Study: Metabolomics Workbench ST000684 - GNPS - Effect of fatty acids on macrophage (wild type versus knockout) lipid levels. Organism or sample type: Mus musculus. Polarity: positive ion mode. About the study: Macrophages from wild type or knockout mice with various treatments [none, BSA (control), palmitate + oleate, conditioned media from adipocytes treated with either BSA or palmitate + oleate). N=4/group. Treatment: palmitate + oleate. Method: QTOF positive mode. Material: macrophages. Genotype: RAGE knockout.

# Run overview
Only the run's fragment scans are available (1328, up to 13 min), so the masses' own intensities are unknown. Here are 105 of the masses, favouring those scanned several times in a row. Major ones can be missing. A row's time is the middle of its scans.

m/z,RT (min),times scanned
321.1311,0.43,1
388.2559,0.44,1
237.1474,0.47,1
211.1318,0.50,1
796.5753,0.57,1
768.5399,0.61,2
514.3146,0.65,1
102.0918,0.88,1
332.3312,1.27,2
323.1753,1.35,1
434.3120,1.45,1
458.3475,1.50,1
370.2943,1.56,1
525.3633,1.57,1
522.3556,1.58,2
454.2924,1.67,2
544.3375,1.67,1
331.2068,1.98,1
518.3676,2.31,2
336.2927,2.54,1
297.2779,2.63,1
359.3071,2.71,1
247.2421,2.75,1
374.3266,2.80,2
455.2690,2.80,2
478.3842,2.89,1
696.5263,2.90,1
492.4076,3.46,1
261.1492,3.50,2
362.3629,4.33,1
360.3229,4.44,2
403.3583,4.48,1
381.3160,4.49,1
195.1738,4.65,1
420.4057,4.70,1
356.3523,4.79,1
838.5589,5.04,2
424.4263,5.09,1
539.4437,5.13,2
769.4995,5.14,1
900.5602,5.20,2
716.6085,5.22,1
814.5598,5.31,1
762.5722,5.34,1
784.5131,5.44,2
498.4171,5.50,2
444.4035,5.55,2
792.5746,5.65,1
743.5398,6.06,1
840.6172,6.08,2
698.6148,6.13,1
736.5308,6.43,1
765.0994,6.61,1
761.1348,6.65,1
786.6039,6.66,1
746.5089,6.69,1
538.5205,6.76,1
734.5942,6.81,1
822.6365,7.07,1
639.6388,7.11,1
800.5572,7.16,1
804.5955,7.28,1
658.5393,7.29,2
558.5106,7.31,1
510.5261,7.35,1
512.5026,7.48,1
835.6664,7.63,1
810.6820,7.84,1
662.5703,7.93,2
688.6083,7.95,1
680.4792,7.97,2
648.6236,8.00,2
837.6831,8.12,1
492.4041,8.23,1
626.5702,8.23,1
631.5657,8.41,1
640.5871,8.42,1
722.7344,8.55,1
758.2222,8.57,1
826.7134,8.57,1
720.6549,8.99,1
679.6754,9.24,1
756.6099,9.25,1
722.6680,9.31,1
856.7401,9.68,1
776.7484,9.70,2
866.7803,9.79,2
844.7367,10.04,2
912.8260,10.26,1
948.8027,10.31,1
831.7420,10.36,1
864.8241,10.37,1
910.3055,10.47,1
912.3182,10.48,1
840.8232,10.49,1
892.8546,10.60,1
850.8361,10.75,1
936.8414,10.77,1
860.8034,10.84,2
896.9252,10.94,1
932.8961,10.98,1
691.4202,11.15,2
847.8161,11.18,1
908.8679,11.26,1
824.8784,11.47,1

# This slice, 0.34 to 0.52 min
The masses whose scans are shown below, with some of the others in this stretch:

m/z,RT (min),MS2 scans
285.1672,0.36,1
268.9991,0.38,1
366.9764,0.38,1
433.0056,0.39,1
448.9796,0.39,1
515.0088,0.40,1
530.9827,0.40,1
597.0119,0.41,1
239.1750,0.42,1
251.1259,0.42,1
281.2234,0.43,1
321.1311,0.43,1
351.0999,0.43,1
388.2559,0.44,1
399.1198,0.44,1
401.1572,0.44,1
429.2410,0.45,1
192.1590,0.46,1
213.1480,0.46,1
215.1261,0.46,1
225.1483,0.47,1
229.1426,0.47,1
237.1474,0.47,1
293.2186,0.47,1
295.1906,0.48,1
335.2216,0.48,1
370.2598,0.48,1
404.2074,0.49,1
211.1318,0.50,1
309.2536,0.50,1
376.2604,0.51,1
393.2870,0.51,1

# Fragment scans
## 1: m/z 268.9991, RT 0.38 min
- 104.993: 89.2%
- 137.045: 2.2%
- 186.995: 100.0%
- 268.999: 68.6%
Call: Probably not a sample metabolite as such: salt cluster ion, C6H9O6Na4+. Estimated probability 0.97.

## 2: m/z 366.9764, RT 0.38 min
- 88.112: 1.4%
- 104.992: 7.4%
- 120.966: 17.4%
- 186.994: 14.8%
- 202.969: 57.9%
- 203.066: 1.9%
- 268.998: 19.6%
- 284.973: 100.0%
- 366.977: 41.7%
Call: Reads as inorganic or metal-containing ion. Estimated probability 0.80.

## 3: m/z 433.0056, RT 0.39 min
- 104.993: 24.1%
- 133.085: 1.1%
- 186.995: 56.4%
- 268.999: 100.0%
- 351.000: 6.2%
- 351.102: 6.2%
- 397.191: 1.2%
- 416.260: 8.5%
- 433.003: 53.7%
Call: Probably not a sample metabolite as such: salt cluster ion, C10H15O10Na6+. Estimated probability 0.83.

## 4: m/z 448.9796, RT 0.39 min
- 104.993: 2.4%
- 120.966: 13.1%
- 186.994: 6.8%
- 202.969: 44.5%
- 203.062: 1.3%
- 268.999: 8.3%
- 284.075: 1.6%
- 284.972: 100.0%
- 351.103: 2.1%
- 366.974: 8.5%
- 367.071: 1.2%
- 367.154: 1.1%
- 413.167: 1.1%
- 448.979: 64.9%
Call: Reads as inorganic or metal-containing ion. Estimated probability 0.80.

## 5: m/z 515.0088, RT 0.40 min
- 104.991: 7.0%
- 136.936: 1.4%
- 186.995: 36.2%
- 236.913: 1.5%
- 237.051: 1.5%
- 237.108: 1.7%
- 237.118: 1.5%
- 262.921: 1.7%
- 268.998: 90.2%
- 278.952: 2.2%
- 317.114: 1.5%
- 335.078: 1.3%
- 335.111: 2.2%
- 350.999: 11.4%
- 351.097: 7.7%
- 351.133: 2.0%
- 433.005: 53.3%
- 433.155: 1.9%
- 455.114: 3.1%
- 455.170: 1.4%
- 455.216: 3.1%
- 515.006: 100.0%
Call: Probably not a sample metabolite as such: salt cluster ion, C12H18O12Na7+. Estimated probability 0.92.

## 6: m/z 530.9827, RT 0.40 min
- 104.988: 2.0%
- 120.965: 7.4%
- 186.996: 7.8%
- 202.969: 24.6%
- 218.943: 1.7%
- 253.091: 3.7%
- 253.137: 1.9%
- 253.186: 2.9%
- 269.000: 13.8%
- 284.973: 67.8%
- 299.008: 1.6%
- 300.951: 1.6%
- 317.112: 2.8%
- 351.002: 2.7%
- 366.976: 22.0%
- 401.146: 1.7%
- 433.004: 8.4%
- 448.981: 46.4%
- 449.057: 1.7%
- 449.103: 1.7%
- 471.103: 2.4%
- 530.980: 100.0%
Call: Reads as inorganic or metal-containing ion. Estimated probability 0.80.

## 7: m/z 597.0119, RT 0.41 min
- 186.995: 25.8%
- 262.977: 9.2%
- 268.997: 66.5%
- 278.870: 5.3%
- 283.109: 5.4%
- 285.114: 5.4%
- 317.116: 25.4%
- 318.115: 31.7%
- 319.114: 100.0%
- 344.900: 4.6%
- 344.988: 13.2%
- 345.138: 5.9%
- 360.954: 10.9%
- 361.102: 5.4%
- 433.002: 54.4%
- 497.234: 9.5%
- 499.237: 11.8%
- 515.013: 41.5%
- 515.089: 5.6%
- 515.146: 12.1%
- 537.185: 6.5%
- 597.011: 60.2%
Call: Probably not a sample metabolite as such: salt cluster ion, C14H21O14Na8+. Estimated probability 0.53.

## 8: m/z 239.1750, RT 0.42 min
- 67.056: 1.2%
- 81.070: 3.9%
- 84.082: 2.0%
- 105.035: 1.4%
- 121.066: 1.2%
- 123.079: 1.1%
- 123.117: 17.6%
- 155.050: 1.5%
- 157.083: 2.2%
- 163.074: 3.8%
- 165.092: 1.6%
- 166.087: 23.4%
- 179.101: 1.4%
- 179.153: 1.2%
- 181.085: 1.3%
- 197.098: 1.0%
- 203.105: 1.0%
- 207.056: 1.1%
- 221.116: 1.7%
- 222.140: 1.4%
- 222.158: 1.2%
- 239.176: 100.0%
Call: Composition C13H23N2O2+; not identified further. Estimated probability 0.98.
Possible structures (probability):
  1-(2,2,6,6-tetramethylpiperidin-4-yl)pyrrolidine-2,5-dione, CC1(C)CC(N2C(=O)CCC2=O)CC(C)(C)N1 as [M+H]+ 0.30
  1-(2,2,6,6-tetramethylpiperidin-4-yl)pyrrolidine-2,4-dione, CC1(C)CC(N2CC(=O)CC2=O)CC(C)(C)N1 as [M+H]+ 0.09
  3-(2,2,6,6-tetramethylpiperidin-4-yl)pyrrolidine-2,5-dione, CC1(C)CC(C2CC(=O)NC2=O)CC(C)(C)N1 as [M+H]+ 0.08
  CC1(C)CC(NC(=O)CCC(=O)O)CC(C)(C)N1 as [M+H-H2O]+ 0.04
  other 0.49
Peak assignments:
  239.176 precursor
  179.153 C11H19N2+ (loss of C2H4O2)
  166.087 C9H12NO2+ (loss of C4H11N)
  123.117 C9H15+ (loss of C4H8N2O2)
  84.082 C5H10N+ (loss of C8H13NO2)
  81.070 C6H9+ (loss of C7H14N2O2)

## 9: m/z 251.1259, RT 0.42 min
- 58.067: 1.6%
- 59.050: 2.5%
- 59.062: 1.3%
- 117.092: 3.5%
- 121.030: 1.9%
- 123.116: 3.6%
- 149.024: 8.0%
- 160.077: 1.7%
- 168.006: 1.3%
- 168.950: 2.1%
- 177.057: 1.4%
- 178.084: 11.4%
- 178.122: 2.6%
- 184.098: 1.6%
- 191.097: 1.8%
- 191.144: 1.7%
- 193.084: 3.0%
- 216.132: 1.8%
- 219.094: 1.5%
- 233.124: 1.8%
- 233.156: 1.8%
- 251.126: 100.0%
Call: Tentative composition C12H20NaO4+.

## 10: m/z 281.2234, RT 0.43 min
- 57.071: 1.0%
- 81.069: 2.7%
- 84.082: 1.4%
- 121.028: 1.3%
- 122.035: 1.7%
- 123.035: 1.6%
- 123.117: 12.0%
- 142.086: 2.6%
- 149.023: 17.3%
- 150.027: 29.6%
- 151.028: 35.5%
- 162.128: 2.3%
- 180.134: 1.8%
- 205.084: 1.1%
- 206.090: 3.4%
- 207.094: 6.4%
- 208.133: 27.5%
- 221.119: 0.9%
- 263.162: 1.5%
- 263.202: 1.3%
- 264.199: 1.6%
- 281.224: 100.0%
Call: Tentative composition C19H30Na+. This ion alone may not settle the call.

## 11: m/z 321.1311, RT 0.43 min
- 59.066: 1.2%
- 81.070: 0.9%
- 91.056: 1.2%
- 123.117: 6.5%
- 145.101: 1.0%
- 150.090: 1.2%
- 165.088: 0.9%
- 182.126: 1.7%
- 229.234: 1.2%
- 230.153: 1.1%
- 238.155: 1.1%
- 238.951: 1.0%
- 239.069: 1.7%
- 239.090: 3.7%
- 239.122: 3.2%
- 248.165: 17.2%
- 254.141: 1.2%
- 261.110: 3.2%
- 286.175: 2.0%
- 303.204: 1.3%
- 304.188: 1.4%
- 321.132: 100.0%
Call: Tentative composition C15H22NaO6+.

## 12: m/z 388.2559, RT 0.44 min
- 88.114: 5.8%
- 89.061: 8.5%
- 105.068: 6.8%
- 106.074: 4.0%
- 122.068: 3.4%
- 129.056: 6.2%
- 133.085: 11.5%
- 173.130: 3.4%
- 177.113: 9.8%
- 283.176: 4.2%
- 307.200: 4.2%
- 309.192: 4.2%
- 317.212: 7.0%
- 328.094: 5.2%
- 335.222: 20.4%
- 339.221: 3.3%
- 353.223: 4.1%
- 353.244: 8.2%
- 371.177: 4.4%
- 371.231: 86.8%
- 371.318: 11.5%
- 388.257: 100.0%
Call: [M+Na]+ of C20H35N3O3, probably CCOC(=O)N1CCCC(N2CCC(C(=O)NC3(C)CCC3)CC2)CC1. Estimated probability 0.81.
Possible structures for C20H35N3O3 [M+Na]+ (probability):
  CCOC(=O)N1CCCC(N2CCC(C(=O)NC3(C)CCC3)CC2)CC1 0.81
  other 0.19
Peak assignments:
  388.257 precursor
  371.231 C20H32N2NaO3+ (loss of NH3)
  283.176 C16H24N2NaO+ (loss of C4H11NO2)

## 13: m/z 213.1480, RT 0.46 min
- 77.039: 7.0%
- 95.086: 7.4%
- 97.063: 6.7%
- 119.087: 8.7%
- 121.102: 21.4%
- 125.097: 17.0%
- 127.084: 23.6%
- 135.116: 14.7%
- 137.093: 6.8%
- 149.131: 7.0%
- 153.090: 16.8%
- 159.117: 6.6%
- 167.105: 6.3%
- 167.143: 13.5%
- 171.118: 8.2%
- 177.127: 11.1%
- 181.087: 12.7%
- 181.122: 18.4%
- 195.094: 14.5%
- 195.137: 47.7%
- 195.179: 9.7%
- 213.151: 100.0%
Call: Losses from the precursor: H2O to 195.137, CH4O to 181.122, 2 H2O to 177.127, CH2O2 to 167.143. Low-mass fragments fit 125.097 C8H13O+, 121.102 C9H13+, 95.086 C7H11+. Formula: undetermined. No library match.

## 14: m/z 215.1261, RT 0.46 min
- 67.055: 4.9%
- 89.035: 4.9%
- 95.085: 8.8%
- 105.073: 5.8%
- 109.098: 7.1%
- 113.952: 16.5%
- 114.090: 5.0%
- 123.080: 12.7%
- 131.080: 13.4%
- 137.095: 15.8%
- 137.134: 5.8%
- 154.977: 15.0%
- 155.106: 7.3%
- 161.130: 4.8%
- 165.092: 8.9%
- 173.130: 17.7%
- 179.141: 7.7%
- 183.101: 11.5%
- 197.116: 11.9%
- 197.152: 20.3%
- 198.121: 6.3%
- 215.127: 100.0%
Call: Tentative composition C11H19O4+. A better scan would help confirm this.

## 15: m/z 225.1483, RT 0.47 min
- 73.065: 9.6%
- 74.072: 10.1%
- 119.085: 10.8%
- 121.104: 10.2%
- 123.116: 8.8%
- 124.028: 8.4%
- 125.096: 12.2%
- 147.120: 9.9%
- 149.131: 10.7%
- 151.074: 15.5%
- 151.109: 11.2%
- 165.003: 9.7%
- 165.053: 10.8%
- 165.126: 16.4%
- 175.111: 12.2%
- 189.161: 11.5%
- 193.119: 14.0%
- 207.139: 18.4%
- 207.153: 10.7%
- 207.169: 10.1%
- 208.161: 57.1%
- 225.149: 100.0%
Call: Composition C13H21O3+; not identified further.

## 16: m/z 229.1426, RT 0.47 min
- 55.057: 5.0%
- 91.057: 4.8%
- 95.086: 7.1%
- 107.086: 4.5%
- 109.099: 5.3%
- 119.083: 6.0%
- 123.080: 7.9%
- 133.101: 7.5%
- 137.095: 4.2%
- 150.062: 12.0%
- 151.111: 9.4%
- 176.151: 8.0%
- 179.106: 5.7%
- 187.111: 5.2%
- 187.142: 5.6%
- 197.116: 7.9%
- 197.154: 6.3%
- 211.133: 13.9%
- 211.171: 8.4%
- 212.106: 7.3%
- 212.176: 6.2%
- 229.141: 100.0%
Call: Losses from the precursor: H2O to 211.133, CH4O to 197.116. Low-mass fragments fit 107.086 C8H11+, 95.086 C7H11+. Formula: undetermined. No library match.

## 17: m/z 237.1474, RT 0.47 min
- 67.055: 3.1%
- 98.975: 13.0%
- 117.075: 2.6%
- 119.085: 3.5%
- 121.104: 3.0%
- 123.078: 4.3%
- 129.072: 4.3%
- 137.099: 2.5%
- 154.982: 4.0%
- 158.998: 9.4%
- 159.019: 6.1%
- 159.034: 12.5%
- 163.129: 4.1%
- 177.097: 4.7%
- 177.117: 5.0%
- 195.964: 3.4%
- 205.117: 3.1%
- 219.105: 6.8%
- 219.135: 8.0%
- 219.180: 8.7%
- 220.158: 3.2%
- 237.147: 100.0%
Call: Tentative composition C14H21O3+. The call may need more than this one scan.

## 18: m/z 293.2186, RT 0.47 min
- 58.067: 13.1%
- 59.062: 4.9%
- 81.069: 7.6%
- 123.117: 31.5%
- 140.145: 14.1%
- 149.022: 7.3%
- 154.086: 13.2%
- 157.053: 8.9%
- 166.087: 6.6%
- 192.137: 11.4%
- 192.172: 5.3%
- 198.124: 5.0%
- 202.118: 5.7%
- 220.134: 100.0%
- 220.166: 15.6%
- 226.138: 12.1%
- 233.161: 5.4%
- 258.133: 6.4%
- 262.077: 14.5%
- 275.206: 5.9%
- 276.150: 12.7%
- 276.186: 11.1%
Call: Low-mass fragments fit 123.117 C9H15+, 81.069 C6H9+. Formula: undetermined. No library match.

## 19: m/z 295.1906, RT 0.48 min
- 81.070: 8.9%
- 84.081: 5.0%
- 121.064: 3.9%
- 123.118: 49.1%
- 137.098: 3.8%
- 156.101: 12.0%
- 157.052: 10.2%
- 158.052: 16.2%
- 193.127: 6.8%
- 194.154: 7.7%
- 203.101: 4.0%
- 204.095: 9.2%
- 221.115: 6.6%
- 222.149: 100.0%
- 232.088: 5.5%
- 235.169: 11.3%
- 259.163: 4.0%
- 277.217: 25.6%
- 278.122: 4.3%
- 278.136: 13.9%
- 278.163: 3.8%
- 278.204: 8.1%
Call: Tentative composition C17H27O4+.

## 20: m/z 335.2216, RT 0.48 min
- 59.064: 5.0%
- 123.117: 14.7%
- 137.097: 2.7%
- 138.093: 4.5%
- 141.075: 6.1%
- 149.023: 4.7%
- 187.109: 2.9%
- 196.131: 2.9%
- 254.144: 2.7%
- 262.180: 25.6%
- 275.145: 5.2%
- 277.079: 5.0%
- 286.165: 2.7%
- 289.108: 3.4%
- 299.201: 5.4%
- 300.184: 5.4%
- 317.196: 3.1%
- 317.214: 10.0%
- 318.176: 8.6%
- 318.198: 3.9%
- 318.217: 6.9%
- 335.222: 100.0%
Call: Ion C20H31O4+, likely [M+H]+ of C20H30O4; structure open.

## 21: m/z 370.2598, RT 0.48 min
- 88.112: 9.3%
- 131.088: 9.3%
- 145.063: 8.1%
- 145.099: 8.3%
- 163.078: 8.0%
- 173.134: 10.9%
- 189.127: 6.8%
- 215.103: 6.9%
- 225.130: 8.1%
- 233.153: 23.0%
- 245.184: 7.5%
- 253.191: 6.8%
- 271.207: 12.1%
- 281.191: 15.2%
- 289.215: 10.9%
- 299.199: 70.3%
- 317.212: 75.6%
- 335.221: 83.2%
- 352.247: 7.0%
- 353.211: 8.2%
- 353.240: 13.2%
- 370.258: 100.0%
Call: Ion C20H36NO5+, likely [M+NH4]+ of C20H32O5; structure open. Estimated probability 0.91.
Peak assignments:
  370.258 precursor
  352.247 C20H34NO4+ (loss of H2O)
  335.221 C20H31O4+ (loss of H2O + NH3)
  317.212 C20H29O3+ (loss of 2 H2O + NH3)
  299.199 C20H27O2+
  289.215 C19H29O2+
  281.191 C20H25O+
  271.207 C19H27O+
  189.127 C13H17O+
  173.134 C13H17+

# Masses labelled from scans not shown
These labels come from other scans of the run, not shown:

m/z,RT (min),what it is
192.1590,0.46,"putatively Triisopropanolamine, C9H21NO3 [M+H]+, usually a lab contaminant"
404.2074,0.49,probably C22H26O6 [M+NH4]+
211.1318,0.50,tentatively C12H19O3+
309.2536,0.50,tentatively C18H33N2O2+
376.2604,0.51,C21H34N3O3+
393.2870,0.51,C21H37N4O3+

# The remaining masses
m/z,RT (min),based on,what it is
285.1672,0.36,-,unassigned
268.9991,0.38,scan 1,probably a salt cluster ion
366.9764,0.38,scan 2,probably an inorganic or metal-containing ion
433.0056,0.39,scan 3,probably a salt cluster ion
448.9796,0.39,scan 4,probably an inorganic or metal-containing ion
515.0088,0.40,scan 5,probably a salt cluster ion
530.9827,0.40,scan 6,probably an inorganic or metal-containing ion
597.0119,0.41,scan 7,probably a salt cluster ion
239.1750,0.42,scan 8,C13H23N2O2+
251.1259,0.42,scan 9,tentatively C12H20NaO4+
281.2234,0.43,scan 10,tentatively C19H30Na+
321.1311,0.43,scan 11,tentatively C15H22NaO6+
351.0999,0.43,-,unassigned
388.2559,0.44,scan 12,"likely CCOC(=O)N1CCCC(N2CCC(C(=O)NC3(C)CCC3)CC2)CC1, C20H35N3O3 [M+Na]+"
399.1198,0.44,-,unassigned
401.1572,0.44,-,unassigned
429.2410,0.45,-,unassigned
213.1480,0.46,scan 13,unassigned
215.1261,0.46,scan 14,tentatively C11H19O4+
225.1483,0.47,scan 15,probably C13H21O3+
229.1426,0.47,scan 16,unassigned
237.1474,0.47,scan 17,tentatively C14H21O3+
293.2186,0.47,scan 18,unassigned
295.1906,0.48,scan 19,tentatively C17H27O4+
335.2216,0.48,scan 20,probably C20H30O4 [M+H]+
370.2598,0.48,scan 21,probably C20H32O5 [M+NH4]+